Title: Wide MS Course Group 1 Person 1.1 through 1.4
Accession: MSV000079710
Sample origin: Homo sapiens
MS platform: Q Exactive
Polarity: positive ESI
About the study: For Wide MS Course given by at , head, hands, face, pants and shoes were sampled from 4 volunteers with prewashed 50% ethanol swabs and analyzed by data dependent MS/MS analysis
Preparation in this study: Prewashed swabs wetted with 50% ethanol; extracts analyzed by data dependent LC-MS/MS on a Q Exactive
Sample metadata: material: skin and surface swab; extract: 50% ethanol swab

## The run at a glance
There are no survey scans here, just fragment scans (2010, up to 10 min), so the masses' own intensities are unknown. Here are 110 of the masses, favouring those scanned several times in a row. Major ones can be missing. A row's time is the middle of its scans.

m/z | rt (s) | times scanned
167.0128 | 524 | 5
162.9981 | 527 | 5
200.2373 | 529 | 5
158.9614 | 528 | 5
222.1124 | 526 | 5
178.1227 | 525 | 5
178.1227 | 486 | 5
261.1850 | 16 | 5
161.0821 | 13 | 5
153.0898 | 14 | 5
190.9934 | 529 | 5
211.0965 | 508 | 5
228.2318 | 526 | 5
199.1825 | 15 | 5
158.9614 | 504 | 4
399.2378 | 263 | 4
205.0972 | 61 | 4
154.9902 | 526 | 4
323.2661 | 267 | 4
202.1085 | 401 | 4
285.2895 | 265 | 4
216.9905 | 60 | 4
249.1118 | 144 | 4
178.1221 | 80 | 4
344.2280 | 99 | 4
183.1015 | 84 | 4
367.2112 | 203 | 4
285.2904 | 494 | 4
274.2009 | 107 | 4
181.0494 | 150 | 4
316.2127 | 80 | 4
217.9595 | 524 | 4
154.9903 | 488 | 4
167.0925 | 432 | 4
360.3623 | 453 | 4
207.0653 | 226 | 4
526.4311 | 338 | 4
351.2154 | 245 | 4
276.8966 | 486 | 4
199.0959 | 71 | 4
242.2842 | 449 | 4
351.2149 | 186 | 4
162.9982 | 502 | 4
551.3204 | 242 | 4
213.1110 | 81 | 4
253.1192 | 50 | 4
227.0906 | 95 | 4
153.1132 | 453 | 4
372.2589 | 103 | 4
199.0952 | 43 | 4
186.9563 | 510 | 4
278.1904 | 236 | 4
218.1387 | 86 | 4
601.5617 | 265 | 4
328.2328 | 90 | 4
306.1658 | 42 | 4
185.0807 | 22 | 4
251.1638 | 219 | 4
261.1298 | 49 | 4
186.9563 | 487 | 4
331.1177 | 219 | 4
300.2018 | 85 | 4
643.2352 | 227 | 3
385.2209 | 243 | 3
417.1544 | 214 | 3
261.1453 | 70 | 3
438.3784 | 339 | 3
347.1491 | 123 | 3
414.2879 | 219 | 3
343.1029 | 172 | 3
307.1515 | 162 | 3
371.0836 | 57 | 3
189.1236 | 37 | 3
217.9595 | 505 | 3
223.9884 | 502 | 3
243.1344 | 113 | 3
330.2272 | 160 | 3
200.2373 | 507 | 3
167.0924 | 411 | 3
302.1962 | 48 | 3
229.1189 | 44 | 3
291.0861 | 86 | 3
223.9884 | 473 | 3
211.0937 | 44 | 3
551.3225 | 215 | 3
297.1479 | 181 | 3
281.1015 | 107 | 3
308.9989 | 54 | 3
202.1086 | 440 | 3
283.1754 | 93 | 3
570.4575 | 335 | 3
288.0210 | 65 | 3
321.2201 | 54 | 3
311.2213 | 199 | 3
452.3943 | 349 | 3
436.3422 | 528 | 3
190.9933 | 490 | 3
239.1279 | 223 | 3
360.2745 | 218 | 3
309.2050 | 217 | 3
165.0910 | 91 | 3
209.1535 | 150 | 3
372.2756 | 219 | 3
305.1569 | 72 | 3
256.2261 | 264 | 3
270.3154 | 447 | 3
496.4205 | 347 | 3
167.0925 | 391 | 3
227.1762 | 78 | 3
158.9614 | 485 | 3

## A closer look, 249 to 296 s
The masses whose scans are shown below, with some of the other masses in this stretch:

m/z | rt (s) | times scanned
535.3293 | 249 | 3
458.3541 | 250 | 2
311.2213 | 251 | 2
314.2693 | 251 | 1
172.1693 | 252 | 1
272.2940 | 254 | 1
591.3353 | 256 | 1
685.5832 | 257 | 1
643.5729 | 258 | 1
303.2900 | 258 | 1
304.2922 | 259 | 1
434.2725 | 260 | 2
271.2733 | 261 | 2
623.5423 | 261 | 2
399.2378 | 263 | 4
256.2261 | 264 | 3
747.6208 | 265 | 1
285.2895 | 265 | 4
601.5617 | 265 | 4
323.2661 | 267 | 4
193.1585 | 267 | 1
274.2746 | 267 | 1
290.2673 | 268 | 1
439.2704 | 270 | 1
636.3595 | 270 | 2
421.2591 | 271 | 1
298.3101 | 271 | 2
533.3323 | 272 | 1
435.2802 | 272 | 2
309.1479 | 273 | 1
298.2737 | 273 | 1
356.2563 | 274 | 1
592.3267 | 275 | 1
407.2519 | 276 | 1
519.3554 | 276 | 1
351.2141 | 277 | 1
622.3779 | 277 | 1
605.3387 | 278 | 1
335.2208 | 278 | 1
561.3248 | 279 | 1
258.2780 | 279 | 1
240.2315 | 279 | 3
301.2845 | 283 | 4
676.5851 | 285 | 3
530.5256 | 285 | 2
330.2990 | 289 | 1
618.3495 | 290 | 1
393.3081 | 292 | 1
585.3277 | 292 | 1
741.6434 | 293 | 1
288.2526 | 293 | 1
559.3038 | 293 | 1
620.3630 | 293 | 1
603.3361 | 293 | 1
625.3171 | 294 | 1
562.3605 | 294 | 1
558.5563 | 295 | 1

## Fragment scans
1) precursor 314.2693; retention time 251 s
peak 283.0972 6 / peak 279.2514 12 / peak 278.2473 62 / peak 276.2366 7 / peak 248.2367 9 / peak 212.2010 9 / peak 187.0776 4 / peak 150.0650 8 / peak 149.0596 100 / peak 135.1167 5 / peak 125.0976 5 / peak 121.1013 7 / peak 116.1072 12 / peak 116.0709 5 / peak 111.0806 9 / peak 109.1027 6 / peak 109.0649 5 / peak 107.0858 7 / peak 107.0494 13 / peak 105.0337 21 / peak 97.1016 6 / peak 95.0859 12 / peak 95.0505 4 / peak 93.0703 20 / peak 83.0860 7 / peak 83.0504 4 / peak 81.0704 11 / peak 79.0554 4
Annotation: Ion C18H36NO3+, likely [M+H]+ of C18H35NO3; structure open. Estimated probability 0.73.
Peaks: 81.0704: C6H9+ | 83.0860: C6H11+ | 93.0703: C7H9+ | 95.0859: C7H11+ | 97.1016: C7H13+ | 105.0337: C7H5O+ | 107.0494: C7H7O+ | 107.0858: C8H11+ | 109.0649: C7H9O+ | 111.0806: C7H11O+ | 116.0709: C5H10NO2+ | 116.1072: C6H14NO+ | 121.1013: C9H13+ | 135.1167: C10H15+ | 212.2010: C13H26NO+ | 248.2367: C17H30N+ | 278.2473: C18H32NO+ (loss of 2 H2O)

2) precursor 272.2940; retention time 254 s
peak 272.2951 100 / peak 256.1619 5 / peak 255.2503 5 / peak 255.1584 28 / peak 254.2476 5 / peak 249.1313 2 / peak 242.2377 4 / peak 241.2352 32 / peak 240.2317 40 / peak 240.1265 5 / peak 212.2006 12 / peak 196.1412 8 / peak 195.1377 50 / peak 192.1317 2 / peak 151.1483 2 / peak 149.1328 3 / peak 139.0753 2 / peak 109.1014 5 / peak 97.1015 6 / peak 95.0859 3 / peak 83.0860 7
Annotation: No confident match or formula.

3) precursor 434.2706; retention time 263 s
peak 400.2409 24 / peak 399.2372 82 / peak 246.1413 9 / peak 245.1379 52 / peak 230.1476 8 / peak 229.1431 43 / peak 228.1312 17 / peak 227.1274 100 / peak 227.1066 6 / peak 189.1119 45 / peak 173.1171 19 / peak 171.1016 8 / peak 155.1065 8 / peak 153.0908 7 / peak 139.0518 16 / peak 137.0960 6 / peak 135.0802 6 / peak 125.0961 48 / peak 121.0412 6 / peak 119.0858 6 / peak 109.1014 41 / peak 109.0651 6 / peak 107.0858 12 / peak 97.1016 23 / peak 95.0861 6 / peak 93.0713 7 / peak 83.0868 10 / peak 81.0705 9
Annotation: Fragments with one fitting formula: 125.0961 C8H13O+, 119.0858 C9H11+, 109.1014 C8H13+, 109.0651 C7H9O+, 107.0858 C8H11+, 97.1016 C7H13+, 95.0861 C7H11+, 81.0705 C6H9+.

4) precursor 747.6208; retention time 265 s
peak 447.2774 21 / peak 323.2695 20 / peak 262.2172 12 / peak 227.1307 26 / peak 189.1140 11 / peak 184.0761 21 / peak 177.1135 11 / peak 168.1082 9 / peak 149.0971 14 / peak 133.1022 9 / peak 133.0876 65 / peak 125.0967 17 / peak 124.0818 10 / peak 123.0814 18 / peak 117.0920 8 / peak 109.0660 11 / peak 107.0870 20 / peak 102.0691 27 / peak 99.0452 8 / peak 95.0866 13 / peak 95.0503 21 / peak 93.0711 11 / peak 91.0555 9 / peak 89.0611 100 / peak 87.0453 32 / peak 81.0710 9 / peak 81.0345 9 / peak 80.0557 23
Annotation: Fragments with one fitting formula: 125.0967 C8H13O+.

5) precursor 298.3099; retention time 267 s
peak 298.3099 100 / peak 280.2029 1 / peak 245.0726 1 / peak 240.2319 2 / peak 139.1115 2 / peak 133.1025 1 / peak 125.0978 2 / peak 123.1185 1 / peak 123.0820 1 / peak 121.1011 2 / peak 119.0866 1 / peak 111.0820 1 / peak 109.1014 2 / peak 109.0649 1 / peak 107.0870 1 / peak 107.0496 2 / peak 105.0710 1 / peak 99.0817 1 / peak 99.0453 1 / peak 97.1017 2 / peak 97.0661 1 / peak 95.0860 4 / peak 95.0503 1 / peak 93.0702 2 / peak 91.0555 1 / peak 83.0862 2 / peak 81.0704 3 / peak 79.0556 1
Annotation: Best ion formula, uncertain: C19H40NO+.

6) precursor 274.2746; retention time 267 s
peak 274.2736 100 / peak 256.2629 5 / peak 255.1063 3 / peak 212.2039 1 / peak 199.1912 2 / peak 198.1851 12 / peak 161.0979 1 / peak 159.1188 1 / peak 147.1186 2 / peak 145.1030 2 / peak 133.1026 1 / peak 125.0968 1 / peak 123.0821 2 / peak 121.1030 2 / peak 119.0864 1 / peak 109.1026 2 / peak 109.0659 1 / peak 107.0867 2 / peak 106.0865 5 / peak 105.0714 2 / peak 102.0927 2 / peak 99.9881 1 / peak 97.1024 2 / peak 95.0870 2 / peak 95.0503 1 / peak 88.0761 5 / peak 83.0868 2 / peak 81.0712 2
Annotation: Ion formula C16H36NO2+; adduct and structure open.

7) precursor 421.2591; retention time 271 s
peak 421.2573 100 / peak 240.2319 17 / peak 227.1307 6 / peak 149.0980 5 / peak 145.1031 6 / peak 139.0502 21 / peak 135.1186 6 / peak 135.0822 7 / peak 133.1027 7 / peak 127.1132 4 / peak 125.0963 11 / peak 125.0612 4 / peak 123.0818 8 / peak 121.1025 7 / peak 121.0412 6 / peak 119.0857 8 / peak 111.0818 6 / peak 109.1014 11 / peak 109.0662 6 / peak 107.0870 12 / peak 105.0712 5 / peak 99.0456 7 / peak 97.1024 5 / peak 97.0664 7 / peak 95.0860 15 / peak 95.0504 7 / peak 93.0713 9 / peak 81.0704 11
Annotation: Best ion formula, uncertain: C24H37O6+. This ion alone may not settle the call.

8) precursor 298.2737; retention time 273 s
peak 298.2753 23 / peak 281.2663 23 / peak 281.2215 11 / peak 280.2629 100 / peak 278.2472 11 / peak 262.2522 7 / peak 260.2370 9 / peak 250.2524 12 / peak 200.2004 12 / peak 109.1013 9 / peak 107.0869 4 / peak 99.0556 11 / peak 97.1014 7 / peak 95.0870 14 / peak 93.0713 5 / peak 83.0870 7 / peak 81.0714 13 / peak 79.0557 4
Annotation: Ion formula C18H36NO2+; adduct and structure open. A better scan would help confirm this. Estimated probability 0.97.
Peaks: 97.1014: C7H13+ | 109.1013: C8H13+ | 200.2004: C12H26NO+ (loss of C6H10O) | 250.2524: C17H32N+ (loss of CH4O2) | 262.2522: C18H32N+ (loss of 2 H2O) | 280.2629: C18H34NO+ (loss of H2O) | 298.2753: precursor

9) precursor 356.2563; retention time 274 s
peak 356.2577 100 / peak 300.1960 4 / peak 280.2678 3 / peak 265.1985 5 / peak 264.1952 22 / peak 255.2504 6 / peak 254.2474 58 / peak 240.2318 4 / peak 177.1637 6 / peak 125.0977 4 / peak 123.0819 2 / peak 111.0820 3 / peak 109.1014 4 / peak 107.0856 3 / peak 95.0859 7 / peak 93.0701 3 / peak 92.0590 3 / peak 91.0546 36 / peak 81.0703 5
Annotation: Fragments with one fitting formula: 109.1014 C8H13+, 107.0856 C8H11+, 95.0859 C7H11+, 93.0701 C7H9+, 91.0546 C7H7+, 81.0703 C6H9+.

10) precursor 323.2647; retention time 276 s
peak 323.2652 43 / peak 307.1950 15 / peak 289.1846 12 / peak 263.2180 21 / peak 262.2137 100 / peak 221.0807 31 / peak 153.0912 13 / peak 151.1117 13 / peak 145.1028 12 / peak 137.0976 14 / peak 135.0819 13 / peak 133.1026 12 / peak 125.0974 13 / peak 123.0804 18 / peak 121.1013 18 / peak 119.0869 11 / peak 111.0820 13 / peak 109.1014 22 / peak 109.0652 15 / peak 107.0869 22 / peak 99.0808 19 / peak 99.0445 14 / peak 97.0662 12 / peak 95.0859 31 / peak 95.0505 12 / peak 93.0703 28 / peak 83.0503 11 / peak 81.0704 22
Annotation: Fragments with one fitting formula: 123.0804 C8H11O+, 121.1013 C9H13+, 109.1014 C8H13+, 109.0652 C7H9O+, 99.0808 C6H11O+, 99.0445 C5H7O2+, 95.0859 C7H11+, 93.0703 C7H9+, 81.0704 C6H9+.

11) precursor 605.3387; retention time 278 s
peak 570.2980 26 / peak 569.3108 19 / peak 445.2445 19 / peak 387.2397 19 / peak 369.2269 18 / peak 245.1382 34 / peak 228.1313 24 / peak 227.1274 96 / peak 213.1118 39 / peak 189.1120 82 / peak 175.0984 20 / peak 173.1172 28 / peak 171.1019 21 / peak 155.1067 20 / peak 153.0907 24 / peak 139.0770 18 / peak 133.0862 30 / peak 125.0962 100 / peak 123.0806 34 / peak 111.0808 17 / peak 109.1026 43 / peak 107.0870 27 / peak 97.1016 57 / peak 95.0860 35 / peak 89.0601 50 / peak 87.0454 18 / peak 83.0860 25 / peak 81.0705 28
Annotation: Fragments with one fitting formula: 171.1019 C9H15O3+, 155.1067 C9H15O2+, 133.0862 C6H13O3+, 125.0962 C8H13O+, 123.0806 C8H11O+, 111.0808 C7H11O+, 97.1016 C7H13+, 95.0860 C7H11+, 89.0601 C4H9O2+, 83.0860 C6H11+, 81.0705 C6H9+. Tentative formulas, best first: C27H49N4O11+ 0.11.

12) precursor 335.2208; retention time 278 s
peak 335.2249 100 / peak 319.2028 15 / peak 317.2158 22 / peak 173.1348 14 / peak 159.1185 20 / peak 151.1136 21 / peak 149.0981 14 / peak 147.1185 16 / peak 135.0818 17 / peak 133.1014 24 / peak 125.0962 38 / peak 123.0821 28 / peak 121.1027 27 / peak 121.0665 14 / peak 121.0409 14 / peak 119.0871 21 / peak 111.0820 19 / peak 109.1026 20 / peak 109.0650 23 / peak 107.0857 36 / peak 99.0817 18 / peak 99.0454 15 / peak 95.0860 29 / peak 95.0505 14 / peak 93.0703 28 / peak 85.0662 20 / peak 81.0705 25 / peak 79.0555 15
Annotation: Fragments with one fitting formula: 133.1014 C10H13+, 125.0962 C8H13O+, 109.0650 C7H9O+, 107.0857 C8H11+, 95.0860 C7H11+, 93.0703 C7H9+, 81.0705 C6H9+. Tentative formulas, best first: C20H31O4+ 0.16. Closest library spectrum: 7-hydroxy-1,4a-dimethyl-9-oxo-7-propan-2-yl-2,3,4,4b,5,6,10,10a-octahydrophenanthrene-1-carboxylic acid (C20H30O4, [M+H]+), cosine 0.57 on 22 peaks; too weak to name it.

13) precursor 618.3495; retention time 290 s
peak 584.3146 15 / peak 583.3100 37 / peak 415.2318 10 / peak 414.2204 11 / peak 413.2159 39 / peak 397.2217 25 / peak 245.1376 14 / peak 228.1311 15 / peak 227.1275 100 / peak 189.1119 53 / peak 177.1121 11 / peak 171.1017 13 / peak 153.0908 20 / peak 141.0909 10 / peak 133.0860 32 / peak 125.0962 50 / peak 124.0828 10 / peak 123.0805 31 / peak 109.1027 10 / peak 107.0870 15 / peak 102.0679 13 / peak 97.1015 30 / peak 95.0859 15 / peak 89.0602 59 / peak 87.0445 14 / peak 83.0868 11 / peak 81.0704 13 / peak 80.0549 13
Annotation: Fragments with one fitting formula: 171.1017 C9H15O3+, 133.0860 C6H13O3+, 125.0962 C8H13O+, 123.0805 C8H11O+, 97.1015 C7H13+, 95.0859 C7H11+, 89.0602 C4H9O2+, 87.0445 C4H7O2+, 81.0704 C6H9+. Tentative formulas, best first: C30H52NO12+ 0.26.

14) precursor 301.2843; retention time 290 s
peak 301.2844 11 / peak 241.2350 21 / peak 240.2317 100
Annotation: [M+H]+ of C17H36N2O2; probably lauramidopropyl dimethylamine oxide, CCCCCCCCCCCC(=O)NCCC[N+](C)(C)[O-] or a near isomer. Estimated probability 0.76.
Peaks: 240.2317: C15H30NO+ (loss of C2H7NO) | 301.2844: precursor

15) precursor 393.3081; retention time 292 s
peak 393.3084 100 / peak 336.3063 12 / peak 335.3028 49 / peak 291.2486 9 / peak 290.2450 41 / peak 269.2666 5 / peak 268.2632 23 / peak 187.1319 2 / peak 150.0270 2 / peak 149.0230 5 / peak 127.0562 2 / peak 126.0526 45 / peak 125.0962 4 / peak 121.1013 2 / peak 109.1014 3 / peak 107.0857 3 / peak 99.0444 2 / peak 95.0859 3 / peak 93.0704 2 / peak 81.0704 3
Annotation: [M+Na]+ of C21H42N2O3; probably Myristamidopropyl betaine, CCCCCCCCCCCCCC(=O)NCCC[N+](C)(C)CC(=O)[O-] or a near isomer. Estimated probability 0.70. Class: Carboxylic acids and derivatives.
Peaks: 81.0704: C6H9+ | 93.0704: C7H9+ | 95.0859: C7H11+ | 99.0444: C5H7O2+ | 107.0857: C8H11+ | 109.1014: C8H13+ | 121.1013: C9H13+ | 125.0962: C8H13O+ | 126.0526: C4H9NNaO2+ | 268.2632: C17H34NO+ | 290.2450: C17H33NNaO+ | 335.3028: C19H40N2NaO+ (loss of C2H2O2) | 393.3084: precursor

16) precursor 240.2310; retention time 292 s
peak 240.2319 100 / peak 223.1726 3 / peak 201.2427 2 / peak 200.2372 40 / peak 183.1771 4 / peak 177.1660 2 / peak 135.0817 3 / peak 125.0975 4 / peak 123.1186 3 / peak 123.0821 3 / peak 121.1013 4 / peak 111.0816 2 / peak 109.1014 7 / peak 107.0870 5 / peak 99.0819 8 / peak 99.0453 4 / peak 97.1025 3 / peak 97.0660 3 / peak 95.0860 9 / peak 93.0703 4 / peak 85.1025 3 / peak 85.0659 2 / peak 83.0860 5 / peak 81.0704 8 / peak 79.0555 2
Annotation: Best ion formula, uncertain: C15H30NO+. A better scan would help confirm this. Estimated probability 0.87.
Peaks: 81.0704: C6H9+ | 83.0860: C6H11+ | 93.0703: C7H9+ | 95.0860: C7H11+ | 109.1014: C8H13+ | 121.1013: C9H13+ | 240.2319: precursor

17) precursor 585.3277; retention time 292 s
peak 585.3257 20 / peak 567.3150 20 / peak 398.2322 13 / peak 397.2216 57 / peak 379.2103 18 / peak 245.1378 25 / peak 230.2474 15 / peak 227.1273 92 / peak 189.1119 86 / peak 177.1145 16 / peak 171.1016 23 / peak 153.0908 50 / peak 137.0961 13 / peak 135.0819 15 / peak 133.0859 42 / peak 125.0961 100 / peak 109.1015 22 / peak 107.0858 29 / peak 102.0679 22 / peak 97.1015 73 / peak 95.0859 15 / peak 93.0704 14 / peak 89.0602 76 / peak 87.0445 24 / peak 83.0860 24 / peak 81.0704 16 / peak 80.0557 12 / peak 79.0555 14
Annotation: Best ion formula, uncertain: C30H49O11+.
Peaks: 81.0704: C6H9+ | 83.0860: C6H11+ | 87.0445: C4H7O2+ | 89.0602: C4H9O2+ | 93.0704: C7H9+ | 95.0859: C7H11+ | 97.1015: C7H13+ | 107.0858: C8H11+ | 109.1015: C8H13+ | 125.0961: C8H13O+ | 133.0859: C6H13O3+ | 137.0961: C9H13O+ | 153.0908: C9H13O2+ | 171.1016: C9H15O3+ | 189.1119: C9H17O4+ | 227.1273: C12H19O4+ | 245.1378: C12H21O5+ | 379.2103: C21H31O6+ | 397.2216: C21H33O7+ | 398.2322: C21H34O7+• | 567.3150: C30H47O10+ (loss of H2O) | 585.3257: precursor

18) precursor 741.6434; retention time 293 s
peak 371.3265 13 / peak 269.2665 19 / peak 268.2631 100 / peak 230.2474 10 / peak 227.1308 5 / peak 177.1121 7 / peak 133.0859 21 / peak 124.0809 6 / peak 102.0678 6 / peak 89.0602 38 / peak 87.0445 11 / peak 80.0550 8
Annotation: Best ion formula, uncertain: C42H85N4O6+. A better scan would help confirm this. Estimated probability 0.71.
Peaks: 87.0445: C4H7O2+ | 230.2474: C14H32NO+ | 268.2631: C17H34NO+ | 371.3265: C21H43N2O3+

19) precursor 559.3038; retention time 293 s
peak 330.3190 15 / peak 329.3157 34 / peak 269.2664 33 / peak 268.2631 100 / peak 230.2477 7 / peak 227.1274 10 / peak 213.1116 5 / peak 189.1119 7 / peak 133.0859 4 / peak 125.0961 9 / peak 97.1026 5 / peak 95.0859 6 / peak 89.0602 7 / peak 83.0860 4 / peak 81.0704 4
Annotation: Fragments with one fitting formula: 125.0961 C8H13O+, 95.0859 C7H11+, 89.0602 C4H9O2+.

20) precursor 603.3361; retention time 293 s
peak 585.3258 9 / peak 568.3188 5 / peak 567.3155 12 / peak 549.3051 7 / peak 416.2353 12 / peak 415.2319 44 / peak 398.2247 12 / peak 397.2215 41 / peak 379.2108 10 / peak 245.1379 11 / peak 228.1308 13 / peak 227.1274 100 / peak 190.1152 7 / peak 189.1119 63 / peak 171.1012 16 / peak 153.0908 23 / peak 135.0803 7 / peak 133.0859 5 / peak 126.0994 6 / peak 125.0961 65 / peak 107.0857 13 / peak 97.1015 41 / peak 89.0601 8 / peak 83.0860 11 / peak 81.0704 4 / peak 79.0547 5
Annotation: Best ion formula, uncertain: C30H51O12+.
Peaks: 79.0547: C6H7+ | 81.0704: C6H9+ | 83.0860: C6H11+ | 89.0601: C4H9O2+ | 97.1015: C7H13+ | 107.0857: C8H11+ | 125.0961: C8H13O+ | 133.0859: C6H13O3+ | 135.0803: C9H11O+ | 153.0908: C9H13O2+ | 171.1012: C9H15O3+ | 189.1119: C9H17O4+ | 227.1274: C12H19O4+ | 245.1379: C12H21O5+ | 379.2108: C21H31O6+ | 397.2215: C21H33O7+ | 415.2319: C21H35O8+ | 549.3051: C30H45O9+ (loss of 3 H2O) | 567.3155: C30H47O10+ (loss of 2 H2O) | 585.3258: C30H49O11+ (loss of H2O)

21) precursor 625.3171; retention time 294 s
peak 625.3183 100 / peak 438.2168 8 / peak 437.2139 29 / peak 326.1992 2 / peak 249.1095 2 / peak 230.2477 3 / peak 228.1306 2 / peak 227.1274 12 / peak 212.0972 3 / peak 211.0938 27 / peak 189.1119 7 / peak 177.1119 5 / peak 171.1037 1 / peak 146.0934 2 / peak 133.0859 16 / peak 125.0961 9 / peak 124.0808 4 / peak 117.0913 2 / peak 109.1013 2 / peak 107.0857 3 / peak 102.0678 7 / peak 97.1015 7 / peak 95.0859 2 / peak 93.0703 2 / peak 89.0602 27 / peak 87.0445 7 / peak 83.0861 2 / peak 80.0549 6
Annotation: Best ion formula, uncertain: C30H50NaO12+.
Peaks: 83.0861: C6H11+ | 87.0445: C4H7O2+ | 89.0602: C4H9O2+ | 93.0703: C7H9+ | 95.0859: C7H11+ | 97.1015: C7H13+ | 107.0857: C8H11+ | 109.1013: C8H13+ | 117.0913: C6H13O2+ | 125.0961: C8H13O+ | 133.0859: C6H13O3+ | 177.1119: C8H17O4+ | 189.1119: C9H17O4+ | 211.0938: C9H16NaO4+ | 227.1274: C12H19O4+ | 249.1095: C12H18NaO4+ | 437.2139: C21H34NaO8+ | 625.3183: precursor

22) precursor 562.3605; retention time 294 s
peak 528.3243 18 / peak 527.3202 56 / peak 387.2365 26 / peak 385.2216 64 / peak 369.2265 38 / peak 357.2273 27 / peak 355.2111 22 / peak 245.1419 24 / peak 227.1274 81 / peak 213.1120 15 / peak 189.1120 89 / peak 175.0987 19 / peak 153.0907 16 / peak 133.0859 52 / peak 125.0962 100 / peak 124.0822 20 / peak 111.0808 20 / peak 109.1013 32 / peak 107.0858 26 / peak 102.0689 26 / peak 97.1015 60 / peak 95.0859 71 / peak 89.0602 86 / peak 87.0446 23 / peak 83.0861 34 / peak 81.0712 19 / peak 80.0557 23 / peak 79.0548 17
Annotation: Best ion formula, uncertain: C28H52NO10+. A better scan would help confirm this. Estimated probability 0.80.
Peaks: 79.0548: C6H7+ | 83.0861: C6H11+ | 87.0446: C4H7O2+ | 89.0602: C4H9O2+ | 95.0859: C7H11+ | 97.1015: C7H13+ | 107.0858: C8H11+ | 109.1013: C8H13+ | 111.0808: C7H11O+ | 125.0962: C8H13O+ | 133.0859: C6H13O3+ | 153.0907: C9H13O2+ | 175.0987: C11H13NO+• | 189.1120: C9H17O4+ | 213.1120: C11H17O4+ | 227.1274: C12H19O4+ | 245.1419: C15H19NO2+• | 355.2111: C19H31O6+ | 357.2273: C19H33O6+ | 369.2265: C20H33O6+ | 385.2216: C20H33O7+ | 387.2365: C20H35O7+ | 527.3202: C28H47O9+ (loss of H2O + NH3)

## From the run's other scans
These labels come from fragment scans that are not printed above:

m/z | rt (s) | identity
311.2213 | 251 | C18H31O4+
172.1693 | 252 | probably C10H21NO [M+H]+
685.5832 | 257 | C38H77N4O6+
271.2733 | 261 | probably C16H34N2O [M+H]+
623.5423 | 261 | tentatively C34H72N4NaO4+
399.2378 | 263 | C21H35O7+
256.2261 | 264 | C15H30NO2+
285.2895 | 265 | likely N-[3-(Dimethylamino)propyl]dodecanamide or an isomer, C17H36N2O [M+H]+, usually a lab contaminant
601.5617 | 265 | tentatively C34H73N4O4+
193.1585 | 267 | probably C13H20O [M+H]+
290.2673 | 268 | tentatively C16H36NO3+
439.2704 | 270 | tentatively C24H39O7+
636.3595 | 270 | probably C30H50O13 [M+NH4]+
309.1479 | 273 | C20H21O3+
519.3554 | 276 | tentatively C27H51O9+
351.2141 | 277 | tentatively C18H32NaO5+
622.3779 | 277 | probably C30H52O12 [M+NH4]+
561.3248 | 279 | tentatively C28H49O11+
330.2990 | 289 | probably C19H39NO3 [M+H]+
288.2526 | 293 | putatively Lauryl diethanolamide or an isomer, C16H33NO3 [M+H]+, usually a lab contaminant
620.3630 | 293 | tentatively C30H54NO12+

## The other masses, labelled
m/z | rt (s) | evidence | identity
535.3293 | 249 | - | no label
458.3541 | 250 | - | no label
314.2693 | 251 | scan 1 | probably C18H35NO3 [M+H]+
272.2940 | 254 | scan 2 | no label
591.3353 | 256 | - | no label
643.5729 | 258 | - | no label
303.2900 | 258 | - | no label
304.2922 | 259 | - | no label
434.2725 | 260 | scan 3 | no label
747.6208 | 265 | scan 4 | no label
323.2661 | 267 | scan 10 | no label
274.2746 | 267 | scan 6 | probably C16H36NO2+
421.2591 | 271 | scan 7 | tentatively C24H37O6+
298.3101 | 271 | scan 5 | tentatively C19H40NO+
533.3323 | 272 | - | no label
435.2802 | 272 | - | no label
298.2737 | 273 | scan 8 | probably C18H36NO2+
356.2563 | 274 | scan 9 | no label
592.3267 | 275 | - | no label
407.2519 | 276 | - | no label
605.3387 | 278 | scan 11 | no label
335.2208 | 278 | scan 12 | no label
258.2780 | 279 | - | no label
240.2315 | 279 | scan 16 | tentatively C15H30NO+
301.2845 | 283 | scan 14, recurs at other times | likely lauramidopropyl dimethylamine oxide or an isomer, C17H36N2O2 [M+H]+, usually a lab contaminant (perhaps background, or a peak's tail)
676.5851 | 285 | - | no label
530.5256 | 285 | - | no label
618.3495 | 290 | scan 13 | no label
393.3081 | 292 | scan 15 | likely Myristamidopropyl betaine or an isomer, C21H42N2O3 [M+Na]+, usually a lab contaminant
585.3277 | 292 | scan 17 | tentatively C30H49O11+
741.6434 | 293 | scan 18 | tentatively C42H85N4O6+
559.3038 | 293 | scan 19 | no label
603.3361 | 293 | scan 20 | tentatively C30H51O12+
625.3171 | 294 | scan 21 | tentatively C30H50NaO12+
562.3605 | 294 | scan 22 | tentatively C28H52NO10+
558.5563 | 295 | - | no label